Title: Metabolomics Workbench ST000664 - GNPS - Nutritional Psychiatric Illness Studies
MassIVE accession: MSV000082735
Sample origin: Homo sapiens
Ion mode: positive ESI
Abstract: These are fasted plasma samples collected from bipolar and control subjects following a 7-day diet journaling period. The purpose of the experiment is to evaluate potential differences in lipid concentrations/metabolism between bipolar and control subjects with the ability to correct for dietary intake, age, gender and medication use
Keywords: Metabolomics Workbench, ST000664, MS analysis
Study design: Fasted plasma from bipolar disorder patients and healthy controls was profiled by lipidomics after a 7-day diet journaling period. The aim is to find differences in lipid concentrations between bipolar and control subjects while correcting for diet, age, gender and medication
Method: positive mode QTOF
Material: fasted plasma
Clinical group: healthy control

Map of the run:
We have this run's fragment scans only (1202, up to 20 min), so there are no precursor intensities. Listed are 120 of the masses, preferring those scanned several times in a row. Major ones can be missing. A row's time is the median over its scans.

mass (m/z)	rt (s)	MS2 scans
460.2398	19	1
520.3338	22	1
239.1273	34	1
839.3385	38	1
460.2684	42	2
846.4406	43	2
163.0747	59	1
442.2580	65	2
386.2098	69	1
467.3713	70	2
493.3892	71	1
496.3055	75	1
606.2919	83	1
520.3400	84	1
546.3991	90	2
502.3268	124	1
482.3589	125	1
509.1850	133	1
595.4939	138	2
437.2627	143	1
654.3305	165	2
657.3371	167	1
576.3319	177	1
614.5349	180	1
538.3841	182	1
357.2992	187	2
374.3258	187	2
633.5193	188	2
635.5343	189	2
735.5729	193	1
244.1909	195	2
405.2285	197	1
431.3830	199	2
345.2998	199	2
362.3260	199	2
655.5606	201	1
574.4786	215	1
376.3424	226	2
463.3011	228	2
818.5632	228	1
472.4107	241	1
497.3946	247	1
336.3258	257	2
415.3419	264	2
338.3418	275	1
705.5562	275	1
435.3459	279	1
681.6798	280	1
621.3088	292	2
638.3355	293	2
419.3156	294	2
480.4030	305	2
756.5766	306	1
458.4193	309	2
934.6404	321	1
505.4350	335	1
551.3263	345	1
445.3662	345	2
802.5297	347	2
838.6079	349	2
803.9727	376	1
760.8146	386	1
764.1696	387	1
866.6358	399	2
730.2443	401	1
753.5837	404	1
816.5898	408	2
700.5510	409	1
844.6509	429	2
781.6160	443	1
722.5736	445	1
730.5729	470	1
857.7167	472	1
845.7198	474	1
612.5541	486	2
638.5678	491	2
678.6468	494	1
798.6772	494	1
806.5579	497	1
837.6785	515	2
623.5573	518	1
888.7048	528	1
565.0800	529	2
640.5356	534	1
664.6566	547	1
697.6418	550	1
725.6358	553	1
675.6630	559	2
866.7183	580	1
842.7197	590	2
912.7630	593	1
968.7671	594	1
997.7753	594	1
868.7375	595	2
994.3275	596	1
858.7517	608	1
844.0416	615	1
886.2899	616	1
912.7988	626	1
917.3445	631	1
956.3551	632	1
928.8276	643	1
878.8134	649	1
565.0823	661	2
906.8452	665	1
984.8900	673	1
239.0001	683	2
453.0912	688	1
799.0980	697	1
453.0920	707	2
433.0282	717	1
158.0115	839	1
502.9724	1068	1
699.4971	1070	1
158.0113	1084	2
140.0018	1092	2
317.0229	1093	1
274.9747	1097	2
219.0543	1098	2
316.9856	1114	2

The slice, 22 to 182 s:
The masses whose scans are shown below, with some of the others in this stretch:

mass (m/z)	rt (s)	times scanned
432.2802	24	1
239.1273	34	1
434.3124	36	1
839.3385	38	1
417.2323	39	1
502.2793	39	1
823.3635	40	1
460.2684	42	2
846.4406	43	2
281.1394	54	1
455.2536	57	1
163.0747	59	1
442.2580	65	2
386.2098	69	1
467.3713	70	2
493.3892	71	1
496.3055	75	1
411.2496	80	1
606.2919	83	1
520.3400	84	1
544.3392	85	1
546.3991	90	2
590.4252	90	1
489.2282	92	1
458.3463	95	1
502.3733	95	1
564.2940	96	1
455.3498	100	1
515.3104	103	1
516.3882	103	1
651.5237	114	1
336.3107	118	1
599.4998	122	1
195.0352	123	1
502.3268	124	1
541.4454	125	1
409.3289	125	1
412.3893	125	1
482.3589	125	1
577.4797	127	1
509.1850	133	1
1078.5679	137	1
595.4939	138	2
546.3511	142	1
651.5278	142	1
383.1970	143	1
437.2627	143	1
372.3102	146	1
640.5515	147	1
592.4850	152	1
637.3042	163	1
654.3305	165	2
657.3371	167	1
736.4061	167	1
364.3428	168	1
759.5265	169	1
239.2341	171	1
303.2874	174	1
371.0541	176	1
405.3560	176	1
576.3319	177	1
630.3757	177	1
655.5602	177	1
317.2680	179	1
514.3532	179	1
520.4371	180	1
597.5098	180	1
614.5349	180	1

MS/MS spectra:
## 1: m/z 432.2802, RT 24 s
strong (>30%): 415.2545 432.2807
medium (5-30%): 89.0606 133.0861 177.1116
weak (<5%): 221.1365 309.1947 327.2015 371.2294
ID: Assigned product ions: 415.2545 C18H39O10+, 133.0861 C6H13O3+. Likely Nonaethylene glycol, OCCOCCOCCOCCOCCOCCOCCOCCOCCO (C18H38O10, [M+NH4]+). Likely class: Organooxygen compounds.
Possible structures for C18H38O10 [M+NH4]+ (probability): 86% Nonaethylene glycol, OCCOCCOCCOCCOCCOCCOCCOCCOCCO; 14% something else

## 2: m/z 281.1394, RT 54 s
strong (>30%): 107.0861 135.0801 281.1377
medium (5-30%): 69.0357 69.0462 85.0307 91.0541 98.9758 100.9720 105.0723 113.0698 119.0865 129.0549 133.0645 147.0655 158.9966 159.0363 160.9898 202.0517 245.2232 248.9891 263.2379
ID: Best ion formula, uncertain: C15H21O5+. A better scan would help confirm this.
Possible structures for C15H22O6 [M+H-H2O]+ (probability): 10% Cc1ccc(C2OC(CO)C(O)C(C(O)CO)O2)cc1C; 4% Cc1ccc(C2OCC(O)C(C(O)C(O)CO)O2)cc1C; 86% something else

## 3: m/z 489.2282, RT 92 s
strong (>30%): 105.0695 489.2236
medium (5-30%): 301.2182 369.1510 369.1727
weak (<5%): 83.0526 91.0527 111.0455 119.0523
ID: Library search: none. Tentative formulas, best first: C27H37O6S+, score 0.19; C30H33O6+, score 0.08. Fragments with one fitting formula: 111.0455 C6H7O2+.

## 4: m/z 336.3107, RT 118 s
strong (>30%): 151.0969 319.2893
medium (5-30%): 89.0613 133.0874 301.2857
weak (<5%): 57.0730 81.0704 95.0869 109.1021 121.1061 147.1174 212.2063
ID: Likely Triethylene Glycol Monododecyl Ether, CCCCCCCCCCCCOCCOCCOCCO or a close isomer (C18H38O4, [M+NH4]+). Likely class: Organooxygen compounds.

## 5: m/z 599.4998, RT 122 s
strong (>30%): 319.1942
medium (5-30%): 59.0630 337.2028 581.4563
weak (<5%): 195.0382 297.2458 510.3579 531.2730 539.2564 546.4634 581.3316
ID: Best ion formula, uncertain: C34H67N2O6+. Another ion of the same compound would help confirm this.

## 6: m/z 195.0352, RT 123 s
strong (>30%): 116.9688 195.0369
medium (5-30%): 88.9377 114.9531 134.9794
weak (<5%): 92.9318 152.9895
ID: Reads as inorganic or metal-containing ion.

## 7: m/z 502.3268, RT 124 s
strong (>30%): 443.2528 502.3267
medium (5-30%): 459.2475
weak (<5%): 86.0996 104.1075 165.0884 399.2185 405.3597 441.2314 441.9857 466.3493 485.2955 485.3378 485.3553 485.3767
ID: Fragments: 443.2528 C21H41NaO6P+, 104.1075 C5H14NO+. Likely the lipid LPC O-16:1 (C24H50NO6P, [M+Na]+).

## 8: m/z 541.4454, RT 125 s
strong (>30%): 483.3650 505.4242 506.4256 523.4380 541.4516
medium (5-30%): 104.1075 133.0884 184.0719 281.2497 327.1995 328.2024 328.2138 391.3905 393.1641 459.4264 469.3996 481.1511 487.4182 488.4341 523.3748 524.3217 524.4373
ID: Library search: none. Formula: undetermined. Mass differences fit H2O to 523.4380, 3 H2O to 487.4182. Fragments with one fitting formula: 104.1075 C5H14NO+.

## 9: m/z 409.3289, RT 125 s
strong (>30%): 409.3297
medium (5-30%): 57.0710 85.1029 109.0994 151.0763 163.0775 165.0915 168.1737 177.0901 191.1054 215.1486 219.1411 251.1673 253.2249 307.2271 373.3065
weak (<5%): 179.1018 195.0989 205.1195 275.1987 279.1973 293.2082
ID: Best ion formula, uncertain: C25H45O4+. A better scan would help confirm this.

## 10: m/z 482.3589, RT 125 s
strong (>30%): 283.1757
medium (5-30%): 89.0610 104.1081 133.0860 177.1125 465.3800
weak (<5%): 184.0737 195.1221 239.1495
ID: Best ion formula, uncertain: C24H53NO6P+.

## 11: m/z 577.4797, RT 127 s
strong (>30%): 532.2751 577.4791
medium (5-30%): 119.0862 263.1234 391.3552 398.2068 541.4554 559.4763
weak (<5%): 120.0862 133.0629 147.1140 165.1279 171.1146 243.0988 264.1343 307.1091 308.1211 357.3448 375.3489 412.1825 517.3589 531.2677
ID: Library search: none. Formula: undetermined. Mass differences fit H2O to 559.4763. Fragments with one fitting formula: 119.0862 C9H11+.

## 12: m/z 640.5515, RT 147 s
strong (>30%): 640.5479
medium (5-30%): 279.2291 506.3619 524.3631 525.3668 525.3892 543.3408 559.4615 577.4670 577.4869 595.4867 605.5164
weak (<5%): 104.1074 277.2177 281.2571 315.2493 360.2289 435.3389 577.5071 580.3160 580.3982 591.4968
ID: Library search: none. Formula: undetermined. Mass differences fit H2O + NH3 to 605.5164. Fragments with one fitting formula: 104.1074 C5H14NO+.

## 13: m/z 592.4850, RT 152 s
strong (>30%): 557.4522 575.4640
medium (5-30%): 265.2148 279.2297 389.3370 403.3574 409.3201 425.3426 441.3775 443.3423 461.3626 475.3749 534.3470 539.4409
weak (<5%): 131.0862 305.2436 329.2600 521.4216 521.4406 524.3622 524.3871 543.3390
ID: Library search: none. Formula: undetermined. Mass differences fit NH3 to 575.4640, H2O + NH3 to 557.4522.

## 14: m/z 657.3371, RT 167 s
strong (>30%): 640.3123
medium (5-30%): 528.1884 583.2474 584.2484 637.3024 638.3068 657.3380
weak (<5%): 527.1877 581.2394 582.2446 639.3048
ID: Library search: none. Tentative formulas, best first: C35H49N2O10+, score 0.28. Mass differences fit NH3 to 640.3123.

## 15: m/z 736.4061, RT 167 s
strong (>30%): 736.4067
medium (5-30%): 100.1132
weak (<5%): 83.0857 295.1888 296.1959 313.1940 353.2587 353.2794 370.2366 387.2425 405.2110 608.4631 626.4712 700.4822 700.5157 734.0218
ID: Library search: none. Formula: undetermined. Fragments with one fitting formula: 100.1132 C6H14N+, 83.0857 C6H11+.

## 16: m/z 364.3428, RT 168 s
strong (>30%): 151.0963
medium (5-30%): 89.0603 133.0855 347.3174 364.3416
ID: Likely 2-[2-(2-tetradecoxyethoxy)ethoxy]ethanol, CCCCCCCCCCCCCCOCCOCCOCCO or a close isomer (C20H42O4, [M+NH4]+).

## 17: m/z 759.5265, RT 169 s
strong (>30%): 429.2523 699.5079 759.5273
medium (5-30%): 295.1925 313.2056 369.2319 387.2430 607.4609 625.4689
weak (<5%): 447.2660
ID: Tentatively the lipid PC 32:4;O (C40H72NO9P, [M+NH4]+). A better scan would help confirm this.

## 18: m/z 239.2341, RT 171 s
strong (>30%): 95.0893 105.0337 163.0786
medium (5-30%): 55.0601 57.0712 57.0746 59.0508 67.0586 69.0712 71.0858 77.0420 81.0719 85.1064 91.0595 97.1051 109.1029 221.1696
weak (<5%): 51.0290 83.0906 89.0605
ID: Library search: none. Formula: undetermined.

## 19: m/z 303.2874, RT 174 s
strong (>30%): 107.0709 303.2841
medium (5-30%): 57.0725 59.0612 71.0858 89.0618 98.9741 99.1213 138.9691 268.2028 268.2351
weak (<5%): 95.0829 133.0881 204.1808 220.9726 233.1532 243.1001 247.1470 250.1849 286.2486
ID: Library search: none. Formula: undetermined. Fragments with one fitting formula: 71.0858 C5H11+, 59.0612 C2H7N2+.

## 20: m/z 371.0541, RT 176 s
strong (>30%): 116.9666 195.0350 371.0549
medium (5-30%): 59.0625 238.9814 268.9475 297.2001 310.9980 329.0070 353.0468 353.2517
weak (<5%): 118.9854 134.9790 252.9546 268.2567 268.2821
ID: Reads as metal adduct ion. A better scan would help confirm this.

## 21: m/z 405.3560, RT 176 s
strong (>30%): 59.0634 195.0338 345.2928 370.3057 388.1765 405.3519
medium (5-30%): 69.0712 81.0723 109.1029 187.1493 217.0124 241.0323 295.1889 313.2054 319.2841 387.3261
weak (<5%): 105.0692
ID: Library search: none. Formula: undetermined. Fragments with one fitting formula: 109.1029 C8H13+, 69.0712 C5H9+.

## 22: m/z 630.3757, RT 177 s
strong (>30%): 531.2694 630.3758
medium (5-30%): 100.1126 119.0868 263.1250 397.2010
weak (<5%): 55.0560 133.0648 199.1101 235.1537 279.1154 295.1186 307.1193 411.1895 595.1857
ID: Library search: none. Formula: undetermined. Fragments with one fitting formula: 119.0868 C9H11+, 100.1126 C6H14N+.

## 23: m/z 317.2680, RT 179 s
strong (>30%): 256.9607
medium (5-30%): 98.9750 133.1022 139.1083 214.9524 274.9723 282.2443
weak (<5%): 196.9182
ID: Best ion formula, uncertain: C18H37O4+. A better scan would help confirm this. Much of the strong signal is not assigned to this ion.

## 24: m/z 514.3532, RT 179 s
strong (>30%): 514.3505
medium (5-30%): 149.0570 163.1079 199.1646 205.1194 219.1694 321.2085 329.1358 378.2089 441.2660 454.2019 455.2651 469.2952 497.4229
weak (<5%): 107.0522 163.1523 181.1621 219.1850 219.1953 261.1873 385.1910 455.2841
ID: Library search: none. Formula: undetermined. Mass differences fit C3H9N to 455.2841. Fragments with one fitting formula: 163.1079 C6H15N2O3+.

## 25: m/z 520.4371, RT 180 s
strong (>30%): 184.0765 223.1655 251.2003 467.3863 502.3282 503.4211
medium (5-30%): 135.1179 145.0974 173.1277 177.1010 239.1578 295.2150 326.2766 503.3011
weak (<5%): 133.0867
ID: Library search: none. Formula: undetermined. Fragments with one fitting formula: 145.0974 C6H13N2O2+, 135.1179 C10H15+.

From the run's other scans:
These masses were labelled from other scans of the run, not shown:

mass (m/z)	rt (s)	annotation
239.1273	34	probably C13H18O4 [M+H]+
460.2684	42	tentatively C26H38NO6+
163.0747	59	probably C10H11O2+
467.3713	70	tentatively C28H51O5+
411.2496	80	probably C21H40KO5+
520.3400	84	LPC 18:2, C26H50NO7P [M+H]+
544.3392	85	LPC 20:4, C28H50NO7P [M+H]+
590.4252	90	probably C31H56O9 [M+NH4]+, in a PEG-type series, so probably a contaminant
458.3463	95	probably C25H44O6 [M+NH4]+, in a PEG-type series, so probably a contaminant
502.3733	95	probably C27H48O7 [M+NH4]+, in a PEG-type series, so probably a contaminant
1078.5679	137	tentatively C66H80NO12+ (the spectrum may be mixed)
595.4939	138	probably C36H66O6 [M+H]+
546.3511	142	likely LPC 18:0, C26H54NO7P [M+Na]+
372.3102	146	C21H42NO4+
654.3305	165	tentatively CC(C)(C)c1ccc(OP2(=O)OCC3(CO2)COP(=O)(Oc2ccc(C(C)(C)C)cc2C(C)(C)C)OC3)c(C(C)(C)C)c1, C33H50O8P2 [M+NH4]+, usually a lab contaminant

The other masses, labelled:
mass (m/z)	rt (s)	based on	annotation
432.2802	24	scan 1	likely Nonaethylene glycol, C18H38O10 [M+NH4]+, usually a lab contaminant
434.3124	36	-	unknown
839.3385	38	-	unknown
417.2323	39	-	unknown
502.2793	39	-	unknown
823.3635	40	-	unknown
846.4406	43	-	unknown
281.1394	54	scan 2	tentatively C15H21O5+
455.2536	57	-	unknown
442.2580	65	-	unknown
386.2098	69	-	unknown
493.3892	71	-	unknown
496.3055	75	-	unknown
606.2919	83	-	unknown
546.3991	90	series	probably an ethoxylated polymer, one of a series 44.026 Da apart in neutral mass
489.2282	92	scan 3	unknown
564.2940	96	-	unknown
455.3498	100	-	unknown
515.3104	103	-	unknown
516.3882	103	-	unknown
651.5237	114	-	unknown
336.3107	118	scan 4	likely Triethylene Glycol Monododecyl Ether or an isomer, C18H38O4 [M+NH4]+, usually a lab contaminant
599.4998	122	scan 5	tentatively C34H67N2O6+
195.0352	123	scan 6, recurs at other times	probably an inorganic or metal-containing ion (perhaps background, or a peak's tail)
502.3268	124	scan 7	likely LPC O-16:1, C24H50NO6P [M+Na]+
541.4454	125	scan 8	unknown
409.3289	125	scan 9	tentatively C25H45O4+
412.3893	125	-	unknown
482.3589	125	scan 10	tentatively C24H53NO6P+
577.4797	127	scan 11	unknown
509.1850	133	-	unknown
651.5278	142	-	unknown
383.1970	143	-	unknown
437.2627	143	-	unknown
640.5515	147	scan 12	unknown
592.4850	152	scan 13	unknown
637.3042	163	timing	probably [M+H]+ of the molecule that gives 654.3305 (C33H50O8P2), usually a lab contaminant
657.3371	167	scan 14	unknown
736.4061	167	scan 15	unknown
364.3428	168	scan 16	likely 2-[2-(2-tetradecoxyethoxy)ethoxy]ethanol or an isomer, C20H42O4 [M+NH4]+, usually a lab contaminant
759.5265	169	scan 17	tentatively PC 32:4;O, C40H72NO9P [M+NH4]+
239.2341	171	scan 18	unknown
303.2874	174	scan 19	unknown
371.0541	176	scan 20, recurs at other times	probably a metal adduct ion (perhaps background, or a peak's tail)
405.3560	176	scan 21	unknown
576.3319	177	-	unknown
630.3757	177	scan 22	unknown
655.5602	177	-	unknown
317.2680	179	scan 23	tentatively C18H37O4+ (the spectrum may be mixed)
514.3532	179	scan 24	unknown
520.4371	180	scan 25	unknown
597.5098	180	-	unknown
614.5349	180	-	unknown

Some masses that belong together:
- At 165 s, 2 masses probably come from one molecule, tentatively CC(C)(C)c1ccc(OP2(=O)OCC3(CO2)COP(=O)(Oc2ccc(C(C)(C)C)cc2C(C)(C)C)OC3)c(C(C)(C)C)c1 (C33H50O8P2), usually a lab contaminant: 654.3305 [M+NH4]+ and 637.3042 [M+H]+.